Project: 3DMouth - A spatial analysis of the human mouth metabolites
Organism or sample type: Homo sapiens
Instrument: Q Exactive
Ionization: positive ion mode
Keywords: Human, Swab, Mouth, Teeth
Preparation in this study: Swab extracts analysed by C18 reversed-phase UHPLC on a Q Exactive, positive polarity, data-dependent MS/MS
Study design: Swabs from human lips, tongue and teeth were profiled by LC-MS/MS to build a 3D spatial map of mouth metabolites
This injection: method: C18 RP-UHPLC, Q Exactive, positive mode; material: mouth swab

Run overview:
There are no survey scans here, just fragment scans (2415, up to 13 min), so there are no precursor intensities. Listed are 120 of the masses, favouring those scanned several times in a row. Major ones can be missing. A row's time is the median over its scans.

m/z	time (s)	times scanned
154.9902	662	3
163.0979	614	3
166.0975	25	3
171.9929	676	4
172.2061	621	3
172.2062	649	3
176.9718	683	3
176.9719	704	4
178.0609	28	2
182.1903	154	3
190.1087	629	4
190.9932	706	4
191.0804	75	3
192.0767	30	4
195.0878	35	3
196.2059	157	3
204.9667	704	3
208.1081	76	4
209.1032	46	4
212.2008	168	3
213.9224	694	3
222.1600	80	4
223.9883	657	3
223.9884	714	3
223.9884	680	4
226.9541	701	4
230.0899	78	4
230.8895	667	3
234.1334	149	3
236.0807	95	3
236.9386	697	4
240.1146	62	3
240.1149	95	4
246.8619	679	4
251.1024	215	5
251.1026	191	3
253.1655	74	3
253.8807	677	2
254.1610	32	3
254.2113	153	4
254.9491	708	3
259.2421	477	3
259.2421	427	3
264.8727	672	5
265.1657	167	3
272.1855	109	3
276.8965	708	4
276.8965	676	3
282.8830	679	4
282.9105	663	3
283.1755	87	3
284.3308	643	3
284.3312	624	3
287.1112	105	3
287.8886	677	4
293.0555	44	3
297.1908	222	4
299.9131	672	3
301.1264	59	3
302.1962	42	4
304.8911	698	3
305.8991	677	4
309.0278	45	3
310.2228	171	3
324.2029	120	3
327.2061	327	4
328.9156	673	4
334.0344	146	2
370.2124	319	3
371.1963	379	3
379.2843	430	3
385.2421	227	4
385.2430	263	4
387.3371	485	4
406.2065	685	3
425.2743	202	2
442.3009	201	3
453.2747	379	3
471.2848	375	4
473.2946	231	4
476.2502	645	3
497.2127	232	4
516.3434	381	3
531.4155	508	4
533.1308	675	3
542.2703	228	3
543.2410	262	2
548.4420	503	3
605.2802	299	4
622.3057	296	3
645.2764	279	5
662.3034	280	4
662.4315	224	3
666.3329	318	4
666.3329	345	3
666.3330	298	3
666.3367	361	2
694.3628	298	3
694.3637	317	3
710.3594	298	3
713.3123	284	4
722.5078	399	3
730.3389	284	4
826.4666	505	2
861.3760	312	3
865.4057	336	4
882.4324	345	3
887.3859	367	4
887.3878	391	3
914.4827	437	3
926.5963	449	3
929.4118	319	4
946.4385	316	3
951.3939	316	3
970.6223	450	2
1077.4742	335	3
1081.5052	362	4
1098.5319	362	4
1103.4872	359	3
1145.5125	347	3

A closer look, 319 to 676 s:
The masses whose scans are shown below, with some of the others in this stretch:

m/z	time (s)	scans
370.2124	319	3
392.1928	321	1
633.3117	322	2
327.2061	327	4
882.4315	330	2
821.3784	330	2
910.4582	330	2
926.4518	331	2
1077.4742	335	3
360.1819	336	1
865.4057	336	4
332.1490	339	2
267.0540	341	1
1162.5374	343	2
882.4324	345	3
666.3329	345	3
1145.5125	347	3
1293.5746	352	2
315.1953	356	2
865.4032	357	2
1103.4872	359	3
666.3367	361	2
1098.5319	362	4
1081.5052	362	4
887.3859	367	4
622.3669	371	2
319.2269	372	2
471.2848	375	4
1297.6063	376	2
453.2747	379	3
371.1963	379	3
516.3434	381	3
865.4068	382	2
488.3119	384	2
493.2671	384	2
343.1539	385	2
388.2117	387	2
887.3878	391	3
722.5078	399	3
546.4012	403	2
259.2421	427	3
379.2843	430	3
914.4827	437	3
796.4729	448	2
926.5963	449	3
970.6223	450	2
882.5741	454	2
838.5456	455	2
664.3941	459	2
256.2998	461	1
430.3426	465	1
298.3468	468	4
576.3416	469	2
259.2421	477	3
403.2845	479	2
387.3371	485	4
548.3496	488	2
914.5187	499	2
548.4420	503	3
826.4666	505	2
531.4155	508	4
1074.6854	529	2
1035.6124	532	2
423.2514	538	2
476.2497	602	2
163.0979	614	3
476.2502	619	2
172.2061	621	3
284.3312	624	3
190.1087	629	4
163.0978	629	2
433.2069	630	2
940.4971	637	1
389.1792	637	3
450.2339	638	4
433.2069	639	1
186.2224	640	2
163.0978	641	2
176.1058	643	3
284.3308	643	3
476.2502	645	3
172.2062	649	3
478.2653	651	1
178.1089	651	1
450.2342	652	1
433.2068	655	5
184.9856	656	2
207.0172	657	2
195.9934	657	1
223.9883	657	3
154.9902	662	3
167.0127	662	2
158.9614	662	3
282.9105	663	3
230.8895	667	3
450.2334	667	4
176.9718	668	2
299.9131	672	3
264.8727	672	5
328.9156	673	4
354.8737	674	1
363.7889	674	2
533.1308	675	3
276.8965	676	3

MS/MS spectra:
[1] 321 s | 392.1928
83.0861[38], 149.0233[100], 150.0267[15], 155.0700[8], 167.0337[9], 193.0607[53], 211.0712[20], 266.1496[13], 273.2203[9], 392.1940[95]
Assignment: Best ion formula, uncertain: C21H27N3NaO3+. Another ion of the same compound would help confirm this.
Peak assignments: 83.0861 C6H11+ | 149.0233 C8H5O3+ | 193.0607 C9H9N2O3+ (loss of C12H18NNa) | 392.1940 precursor

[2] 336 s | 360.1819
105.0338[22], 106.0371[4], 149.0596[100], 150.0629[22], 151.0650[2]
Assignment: Best ion formula, uncertain: C20H26NO5+.
Peak assignments: 105.0338 C7H5O+ | 149.0596 C9H9O2+

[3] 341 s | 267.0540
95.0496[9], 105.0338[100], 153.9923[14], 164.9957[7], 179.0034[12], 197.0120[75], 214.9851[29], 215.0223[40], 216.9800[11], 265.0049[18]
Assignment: Candidate ion formulas, none certain: C10H11N4O3S+, score 0.25.

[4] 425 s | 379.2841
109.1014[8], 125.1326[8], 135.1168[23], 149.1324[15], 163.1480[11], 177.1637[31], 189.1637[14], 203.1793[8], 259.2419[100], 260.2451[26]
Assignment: Likely formula C23H38O4 ([M+H]+, ion C23H39O4+). Likely class: Prenol lipids.
Peak assignments: 109.1014 C8H13+ | 125.1326 C9H17+ | 135.1168 C10H15+ | 149.1324 C11H17+ | 163.1480 C12H19+ | 177.1637 C13H21+ | 189.1637 C14H21+ (loss of C9H18O4) | 203.1793 C15H23+ (loss of C8H16O4) | 259.2419 C19H31+ (loss of C4H8O4)

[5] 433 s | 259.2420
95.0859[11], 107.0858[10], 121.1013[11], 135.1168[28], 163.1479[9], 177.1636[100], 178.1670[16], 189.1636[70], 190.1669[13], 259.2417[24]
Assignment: Ion formula C19H31+; adduct and structure open.
Peak assignments: 95.0859 C7H11+ (loss of C12H20) | 107.0858 C8H11+ (loss of C11H20) | 121.1013 C9H13+ (loss of C10H18) | 135.1168 C10H15+ (loss of C9H16) | 163.1479 C12H19+ (loss of C7H12) | 177.1636 C13H21+ (loss of C6H10) | 189.1636 C14H21+ (loss of C5H10) | 259.2417 precursor
Ranked candidates: 5alpha-Androstan-3beta-ol, CC12CCCC1C1CCC3CC(O)CCC3(C)C1CC2 as [M+H-H2O]+ 8% | CCCC=CC=C(C)C=CC1=C(C)CCCC1(C)C as [M+H]+ 5% | something else 87%

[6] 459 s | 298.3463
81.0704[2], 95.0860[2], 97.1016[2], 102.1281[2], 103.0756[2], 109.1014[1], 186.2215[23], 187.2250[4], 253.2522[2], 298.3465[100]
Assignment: Ion formula C20H44N+; adduct and structure open. Likely class: Organonitrogen compounds.
Peak assignments: 97.1016 C7H13+ | 102.1281 C6H16N+ (loss of C14H28) | 186.2215 C12H28N+ (loss of C8H16) | 298.3465 precursor

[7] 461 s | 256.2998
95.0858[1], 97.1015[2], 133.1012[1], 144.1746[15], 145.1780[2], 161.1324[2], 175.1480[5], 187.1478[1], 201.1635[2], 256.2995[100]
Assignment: Ion formula C17H38N+; adduct and structure open. Likely class: Organonitrogen compounds.
Peak assignments: 97.1015 C7H13+ | 144.1746 C9H22N+ (loss of C8H16) | 256.2995 precursor

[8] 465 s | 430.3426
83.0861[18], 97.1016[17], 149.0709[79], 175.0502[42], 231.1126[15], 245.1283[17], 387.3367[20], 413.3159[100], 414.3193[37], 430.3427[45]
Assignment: Ion formula C26H44N3O2+; adduct and structure open. Likely class: Benzene and substituted derivatives.
Peak assignments: 83.0861 C6H11+ | 97.1016 C7H13+ | 149.0709 C8H9N2O+ | 175.0502 C9H7N2O2+ | 231.1126 C13H15N2O2+ (loss of C13H29N) | 245.1283 C14H17N2O2+ (loss of C12H27N) | 387.3367 C25H43N2O+ (loss of HNCO) | 413.3159 C26H41N2O2+ (loss of NH3) | 430.3427 precursor

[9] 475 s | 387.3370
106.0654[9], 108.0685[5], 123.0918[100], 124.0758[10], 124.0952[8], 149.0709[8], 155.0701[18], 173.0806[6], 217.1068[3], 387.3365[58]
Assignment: Likely formula C25H42N2O ([M+H]+, ion C25H43N2O+). Likely class: Benzene and substituted derivatives.
Peak assignments: 106.0654 C7H8N+ | 123.0918 C7H11N2+ | 124.0758 C7H10NO+ | 149.0709 C8H9N2O+ | 387.3365 precursor

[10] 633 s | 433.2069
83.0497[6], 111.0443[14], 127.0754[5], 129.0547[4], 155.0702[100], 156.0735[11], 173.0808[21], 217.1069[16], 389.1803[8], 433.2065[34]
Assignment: [M+H]+ of C20H32O10; best candidate, uncertain: 1,4,7,14,17,20-hexaoxacyclohexacosane-8,13,21,26-tetrone, O=C1CCCCC(=O)OCCOCCOC(=O)CCCCC(=O)OCCOCCO1. Likely class: Carboxylic acids and derivatives.
Peak assignments: 83.0497 C5H7O+ | 111.0443 C6H7O2+ | 127.0754 C7H11O2+ | 129.0547 C6H9O3+ | 173.0808 C8H13O4+ | 217.1069 C10H17O5+ | 389.1803 C18H29O9+ (loss of C2H4O) | 433.2065 precursor
Ranked candidates for C20H32O10 [M+H]+: 1,4,7,14,17,20-hexaoxacyclohexacosane-8,13,21,26-tetrone, O=C1CCCCC(=O)OCCOCCOC(=O)CCCCC(=O)OCCOCCO1 67% | something else 33%

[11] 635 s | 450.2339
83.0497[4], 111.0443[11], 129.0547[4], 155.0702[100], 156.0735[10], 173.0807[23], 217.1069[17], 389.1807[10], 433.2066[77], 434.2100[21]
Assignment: Likely 1,4,7,14,17,20-hexaoxacyclohexacosane-8,13,21,26-tetrone, O=C1CCCCC(=O)OCCOCCOC(=O)CCCCC(=O)OCCOCCO1 (C20H32O10, [M+NH4]+). Likely class: Carboxylic acids and derivatives.
Peak assignments: 111.0443 C6H7O2+ | 129.0547 C6H9O3+ | 173.0807 C8H13O4+ | 217.1069 C10H17O5+ | 389.1807 C18H29O9+ (loss of C2H7NO) | 433.2066 C20H33O10+ (loss of NH3)
Ranked candidates for C20H32O10 [M+NH4]+: 1,4,7,14,17,20-hexaoxacyclohexacosane-8,13,21,26-tetrone, O=C1CCCCC(=O)OCCOCCOC(=O)CCCCC(=O)OCCOCCO1 74% | something else 26%

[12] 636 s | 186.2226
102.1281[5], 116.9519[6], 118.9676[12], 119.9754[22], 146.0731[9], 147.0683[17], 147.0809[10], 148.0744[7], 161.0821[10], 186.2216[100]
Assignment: Best ion formula, uncertain: C12H28N+. Possibly formed in the source.

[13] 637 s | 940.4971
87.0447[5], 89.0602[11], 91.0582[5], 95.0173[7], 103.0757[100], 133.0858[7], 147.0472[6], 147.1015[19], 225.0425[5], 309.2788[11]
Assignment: By mass alone: 89.0602 C4H9O2+, 87.0447 C4H7O2+.

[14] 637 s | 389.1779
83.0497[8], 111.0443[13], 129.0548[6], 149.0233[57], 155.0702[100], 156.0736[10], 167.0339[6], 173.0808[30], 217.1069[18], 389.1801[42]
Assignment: [M+H]+ of C18H28O9; best candidate, uncertain: 1,4,7,14,17-pentaoxacyclotricosane-8,13,18,23-tetrone, O=C1CCCCC(=O)OCCOC(=O)CCCCC(=O)OCCOCCO1.
Peak assignments: 83.0497 C5H7O+ | 111.0443 C6H7O2+ | 129.0548 C6H9O3+ | 149.0233 C8H5O3+ | 167.0339 C8H7O4+ | 173.0808 C8H13O4+ | 217.1069 C10H17O5+ (loss of C8H12O4) | 389.1801 precursor
Ranked candidates for C18H28O9 [M+H]+: 1,4,7,14,17-pentaoxacyclotricosane-8,13,18,23-tetrone, O=C1CCCCC(=O)OCCOC(=O)CCCCC(=O)OCCOCCO1 65% | something else 35%

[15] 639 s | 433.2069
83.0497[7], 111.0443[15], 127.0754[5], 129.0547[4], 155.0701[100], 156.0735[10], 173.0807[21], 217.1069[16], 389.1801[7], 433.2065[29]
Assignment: [M+H]+ of C20H32O10; best candidate, uncertain: 1,4,7,14,17,20-hexaoxacyclohexacosane-8,13,21,26-tetrone, O=C1CCCCC(=O)OCCOCCOC(=O)CCCCC(=O)OCCOCCO1.
Peak assignments: 83.0497 C5H7O+ | 111.0443 C6H7O2+ | 127.0754 C7H11O2+ | 129.0547 C6H9O3+ | 173.0807 C8H13O4+ | 217.1069 C10H17O5+ | 389.1801 C18H29O9+ (loss of C2H4O) | 433.2065 precursor
Ranked candidates for C20H32O10 [M+H]+: 1,4,7,14,17,20-hexaoxacyclohexacosane-8,13,21,26-tetrone, O=C1CCCCC(=O)OCCOCCOC(=O)CCCCC(=O)OCCOCCO1 67% | something else 33%

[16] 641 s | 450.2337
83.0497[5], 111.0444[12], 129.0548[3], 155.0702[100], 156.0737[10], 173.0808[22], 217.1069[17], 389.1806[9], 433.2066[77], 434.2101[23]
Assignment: Likely 1,4,7,14,17,20-hexaoxacyclohexacosane-8,13,21,26-tetrone, O=C1CCCCC(=O)OCCOCCOC(=O)CCCCC(=O)OCCOCCO1 (C20H32O10, [M+NH4]+). Likely class: Carboxylic acids and derivatives.
Peak assignments: 83.0497 C5H7O+ | 111.0444 C6H7O2+ | 173.0808 C8H13O4+ | 217.1069 C10H17O5+ | 389.1806 C18H29O9+ (loss of C2H7NO) | 433.2066 C20H33O10+ (loss of NH3)
Ranked candidates for C20H32O10 [M+NH4]+: 1,4,7,14,17,20-hexaoxacyclohexacosane-8,13,21,26-tetrone, O=C1CCCCC(=O)OCCOCCOC(=O)CCCCC(=O)OCCOCCO1 74% | something else 26%

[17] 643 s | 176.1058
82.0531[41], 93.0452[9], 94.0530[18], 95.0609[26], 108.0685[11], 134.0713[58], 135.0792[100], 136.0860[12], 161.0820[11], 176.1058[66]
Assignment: Best ion formula, uncertain: C11H14NO+. This scan alone may not settle the call.

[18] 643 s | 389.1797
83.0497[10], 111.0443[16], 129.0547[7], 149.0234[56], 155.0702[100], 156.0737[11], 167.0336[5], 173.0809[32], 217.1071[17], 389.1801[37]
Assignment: [M+H]+ of C18H28O9; best candidate, uncertain: 1,4,7,14,17-pentaoxacyclotricosane-8,13,18,23-tetrone, O=C1CCCCC(=O)OCCOC(=O)CCCCC(=O)OCCOCCO1.
Peak assignments: 83.0497 C5H7O+ | 111.0443 C6H7O2+ | 129.0547 C6H9O3+ | 149.0234 C8H5O3+ | 167.0336 C8H7O4+ | 173.0809 C8H13O4+ | 217.1071 C10H17O5+ (loss of C8H12O4) | 389.1801 precursor
Ranked candidates for C18H28O9 [M+H]+: 1,4,7,14,17-pentaoxacyclotricosane-8,13,18,23-tetrone, O=C1CCCCC(=O)OCCOC(=O)CCCCC(=O)OCCOCCO1 65% | something else 35%

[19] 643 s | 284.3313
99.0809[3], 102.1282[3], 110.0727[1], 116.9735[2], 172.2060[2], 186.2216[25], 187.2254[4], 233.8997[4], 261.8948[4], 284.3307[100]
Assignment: Best ion formula, uncertain: C19H42N+. This scan alone may not settle the call.
Peak assignments: 102.1282 C6H16N+ (loss of C13H26) | 172.2060 C11H26N+ (loss of C8H16) | 186.2216 C12H28N+ (loss of C7H14) | 284.3307 precursor

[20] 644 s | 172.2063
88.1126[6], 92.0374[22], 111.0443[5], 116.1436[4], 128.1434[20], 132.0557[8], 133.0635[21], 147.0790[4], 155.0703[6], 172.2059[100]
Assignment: Best ion formula, uncertain: C11H26N+. This scan alone may not settle the call.

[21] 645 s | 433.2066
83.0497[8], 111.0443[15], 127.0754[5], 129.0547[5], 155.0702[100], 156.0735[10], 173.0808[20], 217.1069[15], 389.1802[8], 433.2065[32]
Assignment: [M+H]+ of C20H32O10; best candidate, uncertain: 1,4,7,14,17,20-hexaoxacyclohexacosane-8,13,21,26-tetrone, O=C1CCCCC(=O)OCCOCCOC(=O)CCCCC(=O)OCCOCCO1. Likely class: Carboxylic acids and derivatives.
Peak assignments: 83.0497 C5H7O+ | 111.0443 C6H7O2+ | 127.0754 C7H11O2+ | 129.0547 C6H9O3+ | 173.0808 C8H13O4+ | 217.1069 C10H17O5+ | 389.1802 C18H29O9+ (loss of C2H4O) | 433.2065 precursor
Ranked candidates for C20H32O10 [M+H]+: 1,4,7,14,17,20-hexaoxacyclohexacosane-8,13,21,26-tetrone, O=C1CCCCC(=O)OCCOCCOC(=O)CCCCC(=O)OCCOCCO1 67% | something else 33%

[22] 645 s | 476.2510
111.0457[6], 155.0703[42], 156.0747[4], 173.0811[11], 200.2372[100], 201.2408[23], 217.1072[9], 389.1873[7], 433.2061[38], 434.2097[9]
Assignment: Candidate ion formulas, none certain: C22H38NO10+, score 0.23. By mass alone: 111.0457 C6H7O2+.

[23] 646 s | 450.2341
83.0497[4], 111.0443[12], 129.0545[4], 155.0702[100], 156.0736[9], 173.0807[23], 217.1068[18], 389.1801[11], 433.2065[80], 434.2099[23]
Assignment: Likely 1,4,7,14,17,20-hexaoxacyclohexacosane-8,13,21,26-tetrone, O=C1CCCCC(=O)OCCOCCOC(=O)CCCCC(=O)OCCOCCO1 (C20H32O10, [M+NH4]+).
Peak assignments: 111.0443 C6H7O2+ | 173.0807 C8H13O4+ | 217.1068 C10H17O5+ | 389.1801 C18H29O9+ (loss of C2H7NO) | 433.2065 C20H33O10+ (loss of NH3)
Ranked candidates for C20H32O10 [M+NH4]+: 1,4,7,14,17,20-hexaoxacyclohexacosane-8,13,21,26-tetrone, O=C1CCCCC(=O)OCCOCCOC(=O)CCCCC(=O)OCCOCCO1 74% | something else 26%

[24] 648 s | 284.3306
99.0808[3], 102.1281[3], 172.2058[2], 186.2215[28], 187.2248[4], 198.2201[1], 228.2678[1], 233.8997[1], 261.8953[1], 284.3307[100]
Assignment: Best ion formula, uncertain: C19H42N+.
Peak assignments: 102.1281 C6H16N+ (loss of C13H26) | 172.2058 C11H26N+ (loss of C8H16) | 186.2215 C12H28N+ (loss of C7H14) | 284.3307 precursor

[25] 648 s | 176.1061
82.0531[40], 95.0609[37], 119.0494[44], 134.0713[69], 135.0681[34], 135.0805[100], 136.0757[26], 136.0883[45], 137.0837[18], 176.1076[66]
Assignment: Best ion formula, uncertain: C11H14NO+. This scan alone may not settle the call.
Peak assignments: 119.0494 C8H7O+ (loss of C3H7N) | 135.0805 C9H11O+ (loss of C2H3N) | 136.0757 C8H10NO+ (loss of C3H4) | 176.1076 precursor

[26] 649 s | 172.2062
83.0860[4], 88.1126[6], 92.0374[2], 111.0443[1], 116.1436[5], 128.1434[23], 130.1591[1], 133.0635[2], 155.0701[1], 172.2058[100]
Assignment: Likely formula C11H25N ([M+H]+, ion C11H26N+). Likely class: Organonitrogen compounds.
Peak assignments: 83.0860 C6H11+ | 88.1126 C5H14N+ (loss of C6H12) | 116.1436 C7H18N+ (loss of C4H8) | 128.1434 C8H18N+ (loss of C3H8) | 130.1591 C8H20N+ (loss of C3H6) | 172.2058 precursor

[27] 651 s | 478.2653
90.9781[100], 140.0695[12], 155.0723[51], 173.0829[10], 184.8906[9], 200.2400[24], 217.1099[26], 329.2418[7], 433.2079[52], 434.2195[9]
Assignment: Mass differences fit C2H7N to 433.2079.

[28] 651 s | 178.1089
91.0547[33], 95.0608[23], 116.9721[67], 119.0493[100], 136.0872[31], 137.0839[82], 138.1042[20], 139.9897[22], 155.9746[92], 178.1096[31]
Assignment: Ion formula C8H12N5+; adduct and structure open.

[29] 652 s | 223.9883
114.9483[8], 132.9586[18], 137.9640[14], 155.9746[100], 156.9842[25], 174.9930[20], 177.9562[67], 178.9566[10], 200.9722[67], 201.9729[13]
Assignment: Likely inorganic or metal-containing ion.

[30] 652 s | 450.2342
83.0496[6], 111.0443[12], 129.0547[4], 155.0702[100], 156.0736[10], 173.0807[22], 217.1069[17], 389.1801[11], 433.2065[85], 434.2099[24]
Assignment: Likely 1,4,7,14,17,20-hexaoxacyclohexacosane-8,13,21,26-tetrone, O=C1CCCCC(=O)OCCOCCOC(=O)CCCCC(=O)OCCOCCO1 (C20H32O10, [M+NH4]+). Likely class: Carboxylic acids and derivatives.
Peak assignments: 83.0496 C5H7O+ | 111.0443 C6H7O2+ | 129.0547 C6H9O3+ | 173.0807 C8H13O4+ | 217.1069 C10H17O5+ | 389.1801 C18H29O9+ (loss of C2H7NO) | 433.2065 C20H33O10+ (loss of NH3)
Ranked candidates for C20H32O10 [M+NH4]+: 1,4,7,14,17,20-hexaoxacyclohexacosane-8,13,21,26-tetrone, O=C1CCCCC(=O)OCCOCCOC(=O)CCCCC(=O)OCCOCCO1 74% | something else 26%

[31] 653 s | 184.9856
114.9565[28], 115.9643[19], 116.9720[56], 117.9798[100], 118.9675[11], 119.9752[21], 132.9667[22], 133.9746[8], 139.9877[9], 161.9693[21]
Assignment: Likely inorganic or metal-containing ion.

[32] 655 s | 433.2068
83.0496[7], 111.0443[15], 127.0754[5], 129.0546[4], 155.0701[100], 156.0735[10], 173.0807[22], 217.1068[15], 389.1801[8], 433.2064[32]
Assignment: [M+H]+ of C20H32O10; best candidate, uncertain: 1,4,7,14,17,20-hexaoxacyclohexacosane-8,13,21,26-tetrone, O=C1CCCCC(=O)OCCOCCOC(=O)CCCCC(=O)OCCOCCO1. Likely class: Carboxylic acids and derivatives.
Peak assignments: 83.0496 C5H7O+ | 111.0443 C6H7O2+ | 127.0754 C7H11O2+ | 173.0807 C8H13O4+ | 217.1068 C10H17O5+ | 389.1801 C18H29O9+ (loss of C2H4O) | 433.2064 precursor
Ranked candidates for C20H32O10 [M+H]+: 1,4,7,14,17,20-hexaoxacyclohexacosane-8,13,21,26-tetrone, O=C1CCCCC(=O)OCCOCCOC(=O)CCCCC(=O)OCCOCCO1 67% | something else 33%

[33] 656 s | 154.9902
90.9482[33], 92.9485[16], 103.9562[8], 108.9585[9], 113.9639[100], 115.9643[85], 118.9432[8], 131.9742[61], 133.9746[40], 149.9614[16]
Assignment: Likely inorganic or metal-containing ion.

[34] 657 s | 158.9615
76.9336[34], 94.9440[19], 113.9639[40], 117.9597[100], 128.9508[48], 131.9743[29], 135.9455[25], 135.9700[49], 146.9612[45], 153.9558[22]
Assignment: Likely salt cluster ion.

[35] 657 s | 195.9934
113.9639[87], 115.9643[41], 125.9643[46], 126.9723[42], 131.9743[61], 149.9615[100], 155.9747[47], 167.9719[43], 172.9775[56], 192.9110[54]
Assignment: Likely inorganic or metal-containing ion.

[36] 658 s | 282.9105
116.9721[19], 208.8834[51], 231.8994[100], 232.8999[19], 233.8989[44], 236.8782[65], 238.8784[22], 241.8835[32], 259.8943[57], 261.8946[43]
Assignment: Likely inorganic or metal-containing ion.

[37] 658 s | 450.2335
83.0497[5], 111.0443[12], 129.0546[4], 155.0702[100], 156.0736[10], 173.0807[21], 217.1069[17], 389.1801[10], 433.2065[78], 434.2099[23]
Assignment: Likely 1,4,7,14,17,20-hexaoxacyclohexacosane-8,13,21,26-tetrone, O=C1CCCCC(=O)OCCOCCOC(=O)CCCCC(=O)OCCOCCO1 (C20H32O10, [M+NH4]+). Likely class: Carboxylic acids and derivatives.
Peak assignments: 83.0497 C5H7O+ | 111.0443 C6H7O2+ | 173.0807 C8H13O4+ | 217.1069 C10H17O5+ | 389.1801 C18H29O9+ (loss of C2H7NO) | 433.2065 C20H33O10+ (loss of NH3)
Ranked candidates for C20H32O10 [M+NH4]+: 1,4,7,14,17,20-hexaoxacyclohexacosane-8,13,21,26-tetrone, O=C1CCCCC(=O)OCCOCCOC(=O)CCCCC(=O)OCCOCCO1 74% | something else 26%

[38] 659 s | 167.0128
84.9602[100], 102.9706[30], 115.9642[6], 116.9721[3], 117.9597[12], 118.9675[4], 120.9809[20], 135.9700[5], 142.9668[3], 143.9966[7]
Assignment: Likely inorganic or metal-containing ion.

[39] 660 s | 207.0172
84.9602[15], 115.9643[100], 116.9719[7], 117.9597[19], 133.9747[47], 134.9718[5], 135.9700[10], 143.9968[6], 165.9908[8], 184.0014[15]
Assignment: Likely inorganic or metal-containing ion.

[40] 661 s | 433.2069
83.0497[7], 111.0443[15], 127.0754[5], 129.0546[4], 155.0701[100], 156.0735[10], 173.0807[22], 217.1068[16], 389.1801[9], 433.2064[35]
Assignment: [M+H]+ of C20H32O10; best candidate, uncertain: 1,4,7,14,17,20-hexaoxacyclohexacosane-8,13,21,26-tetrone, O=C1CCCCC(=O)OCCOCCOC(=O)CCCCC(=O)OCCOCCO1. Likely class: Carboxylic acids and derivatives.
Peak assignments: 83.0497 C5H7O+ | 111.0443 C6H7O2+ | 127.0754 C7H11O2+ | 129.0546 C6H9O3+ | 173.0807 C8H13O4+ | 217.1068 C10H17O5+ | 389.1801 C18H29O9+ (loss of C2H4O) | 433.2064 precursor
Ranked candidates for C20H32O10 [M+H]+: 1,4,7,14,17,20-hexaoxacyclohexacosane-8,13,21,26-tetrone, O=C1CCCCC(=O)OCCOCCOC(=O)CCCCC(=O)OCCOCCO1 67% | something else 33%

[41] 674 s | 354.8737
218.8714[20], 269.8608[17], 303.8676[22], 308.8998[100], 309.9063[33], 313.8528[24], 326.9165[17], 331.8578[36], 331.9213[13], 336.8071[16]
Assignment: Likely inorganic or metal-containing ion.

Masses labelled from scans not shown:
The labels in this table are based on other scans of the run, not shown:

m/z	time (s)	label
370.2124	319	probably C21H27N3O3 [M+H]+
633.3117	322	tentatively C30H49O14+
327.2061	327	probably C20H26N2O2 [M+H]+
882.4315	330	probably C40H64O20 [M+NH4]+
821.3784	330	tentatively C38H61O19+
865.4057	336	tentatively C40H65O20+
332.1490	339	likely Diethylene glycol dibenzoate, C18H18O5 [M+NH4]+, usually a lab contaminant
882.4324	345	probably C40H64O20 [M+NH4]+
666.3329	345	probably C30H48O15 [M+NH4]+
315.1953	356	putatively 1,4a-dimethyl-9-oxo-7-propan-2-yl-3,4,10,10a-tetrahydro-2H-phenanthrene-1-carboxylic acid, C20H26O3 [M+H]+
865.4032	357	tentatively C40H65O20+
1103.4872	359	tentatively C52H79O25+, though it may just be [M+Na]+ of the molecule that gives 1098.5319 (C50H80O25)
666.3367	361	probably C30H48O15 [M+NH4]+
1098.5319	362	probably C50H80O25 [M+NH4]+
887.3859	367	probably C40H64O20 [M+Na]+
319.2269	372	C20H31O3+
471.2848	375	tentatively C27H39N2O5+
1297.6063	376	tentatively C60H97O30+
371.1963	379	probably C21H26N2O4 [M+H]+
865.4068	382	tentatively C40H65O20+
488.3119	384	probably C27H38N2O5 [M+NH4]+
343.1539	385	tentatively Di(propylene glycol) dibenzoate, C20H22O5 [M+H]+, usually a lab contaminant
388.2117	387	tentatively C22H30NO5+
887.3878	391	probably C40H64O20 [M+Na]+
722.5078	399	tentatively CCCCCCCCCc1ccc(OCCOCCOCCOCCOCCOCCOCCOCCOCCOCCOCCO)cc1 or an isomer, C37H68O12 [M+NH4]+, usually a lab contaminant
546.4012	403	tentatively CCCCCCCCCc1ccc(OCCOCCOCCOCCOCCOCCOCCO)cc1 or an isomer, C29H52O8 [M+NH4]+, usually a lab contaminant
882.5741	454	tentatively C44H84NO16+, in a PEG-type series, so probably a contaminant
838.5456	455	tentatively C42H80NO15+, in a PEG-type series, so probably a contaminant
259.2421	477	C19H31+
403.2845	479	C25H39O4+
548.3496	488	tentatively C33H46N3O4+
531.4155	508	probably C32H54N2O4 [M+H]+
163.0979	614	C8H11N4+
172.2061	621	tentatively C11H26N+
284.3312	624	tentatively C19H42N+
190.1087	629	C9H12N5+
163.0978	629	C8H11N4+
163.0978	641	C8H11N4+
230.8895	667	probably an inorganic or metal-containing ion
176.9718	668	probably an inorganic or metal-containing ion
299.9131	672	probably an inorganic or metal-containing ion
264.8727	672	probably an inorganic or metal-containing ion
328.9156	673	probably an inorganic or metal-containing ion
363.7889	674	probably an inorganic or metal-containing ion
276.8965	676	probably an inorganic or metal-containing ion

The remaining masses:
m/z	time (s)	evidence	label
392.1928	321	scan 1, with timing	probably [M+Na]+ of the molecule that gives 370.2124 (C21H27N3O3)
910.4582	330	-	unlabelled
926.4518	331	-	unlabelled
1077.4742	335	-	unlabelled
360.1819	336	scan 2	tentatively C20H26NO5+
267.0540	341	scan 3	unlabelled
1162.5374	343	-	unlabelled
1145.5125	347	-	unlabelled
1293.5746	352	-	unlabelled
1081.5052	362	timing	probably [M+H]+ of the molecule that gives 1098.5319 (C50H80O25)
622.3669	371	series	probably an ethoxylated polymer, one of a series 44.026 Da apart in neutral mass
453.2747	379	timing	probably [M+H-H2O]+ of the molecule that gives 488.3119 (C27H38N2O5)
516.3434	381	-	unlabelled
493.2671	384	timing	probably [M+Na]+ of the molecule that gives 488.3119 (C27H38N2O5)
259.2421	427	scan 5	C19H31+
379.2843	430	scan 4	probably C23H38O4 [M+H]+
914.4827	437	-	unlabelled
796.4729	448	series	probably an ethoxylated polymer, one of a series 44.026 Da apart in neutral mass
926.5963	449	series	probably an ethoxylated polymer, one of a series 44.026 Da apart in neutral mass
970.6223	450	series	probably an ethoxylated polymer, one of a series 44.026 Da apart in neutral mass
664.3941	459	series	probably an ethoxylated polymer, one of a series 44.026 Da apart in neutral mass
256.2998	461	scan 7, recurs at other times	C17H38N+ (perhaps background, or a peak's tail)
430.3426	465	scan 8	C26H44N3O2+
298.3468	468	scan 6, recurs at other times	C20H44N+ (perhaps background, or a peak's tail)
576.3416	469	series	probably an ethoxylated polymer, one of a series 44.026 Da apart in neutral mass
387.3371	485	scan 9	probably C25H42N2O [M+H]+
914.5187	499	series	probably an ethoxylated polymer, one of a series 44.026 Da apart in neutral mass
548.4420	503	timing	probably [M+NH4]+ of the molecule that gives 531.4155 (C32H54N2O4)
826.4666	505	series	probably an ethoxylated polymer, one of a series 44.026 Da apart in neutral mass
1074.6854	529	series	probably an ethoxylated polymer, one of a series 44.026 Da apart in neutral mass
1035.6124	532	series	probably an ethoxylated polymer, one of a series 44.026 Da apart in neutral mass
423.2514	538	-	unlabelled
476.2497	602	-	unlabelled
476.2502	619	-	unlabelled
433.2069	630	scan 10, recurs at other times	tentatively 1,4,7,14,17,20-hexaoxacyclohexacosane-8,13,21,26-tetrone, C20H32O10 [M+H]+, usually a lab contaminant (perhaps background, or a peak's tail)
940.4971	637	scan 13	unlabelled
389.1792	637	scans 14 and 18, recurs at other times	tentatively 1,4,7,14,17-pentaoxacyclotricosane-8,13,18,23-tetrone, C18H28O9 [M+H]+, usually a lab contaminant (perhaps background, or a peak's tail)
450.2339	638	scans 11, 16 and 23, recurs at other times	likely 1,4,7,14,17,20-hexaoxacyclohexacosane-8,13,21,26-tetrone, C20H32O10 [M+NH4]+, usually a lab contaminant (perhaps background, or a peak's tail)
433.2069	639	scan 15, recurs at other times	tentatively 1,4,7,14,17,20-hexaoxacyclohexacosane-8,13,21,26-tetrone, C20H32O10 [M+H]+, usually a lab contaminant (perhaps background, or a peak's tail)
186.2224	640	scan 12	tentatively C12H28N+
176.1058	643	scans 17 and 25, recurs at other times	tentatively C11H14NO+ (perhaps background, or a peak's tail)
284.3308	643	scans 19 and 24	tentatively C19H42N+
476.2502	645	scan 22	unlabelled
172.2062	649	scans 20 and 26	probably C11H25N [M+H]+
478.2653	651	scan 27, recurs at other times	unlabelled (perhaps background, or a peak's tail)
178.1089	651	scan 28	probably C8H12N5+
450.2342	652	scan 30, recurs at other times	likely 1,4,7,14,17,20-hexaoxacyclohexacosane-8,13,21,26-tetrone, C20H32O10 [M+NH4]+, usually a lab contaminant (perhaps background, or a peak's tail)
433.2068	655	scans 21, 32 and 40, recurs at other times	tentatively 1,4,7,14,17,20-hexaoxacyclohexacosane-8,13,21,26-tetrone, C20H32O10 [M+H]+, usually a lab contaminant (perhaps background, or a peak's tail)
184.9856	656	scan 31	probably an inorganic or metal-containing ion
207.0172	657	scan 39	probably an inorganic or metal-containing ion
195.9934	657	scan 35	probably an inorganic or metal-containing ion
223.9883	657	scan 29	probably an inorganic or metal-containing ion
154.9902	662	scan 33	probably an inorganic or metal-containing ion
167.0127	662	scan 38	probably an inorganic or metal-containing ion
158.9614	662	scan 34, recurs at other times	probably a salt cluster ion (perhaps background, or a peak's tail)
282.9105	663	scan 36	probably an inorganic or metal-containing ion
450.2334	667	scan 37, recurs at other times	likely 1,4,7,14,17,20-hexaoxacyclohexacosane-8,13,21,26-tetrone, C20H32O10 [M+NH4]+, usually a lab contaminant (perhaps background, or a peak's tail)
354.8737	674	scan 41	probably an inorganic or metal-containing ion
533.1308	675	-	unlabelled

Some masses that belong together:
- At 319 s, 2 masses probably come from one molecule, C21H27N3O3: 370.2124 [M+H]+ and 392.1928 [M+Na]+.
- At 362 s, 2 masses probably come from one molecule, C50H80O25: 1098.5319 [M+NH4]+ and 1081.5052 [M+H]+.
- At 384 s, 3 masses probably come from one molecule, C27H38N2O5: 488.3119 [M+NH4]+, 493.2671 [M+Na]+ and 453.2747 [M+H-H2O]+.
- At 508 s, 2 masses probably come from one molecule, C32H54N2O4: 531.4155 [M+H]+ and 548.4420 [M+NH4]+.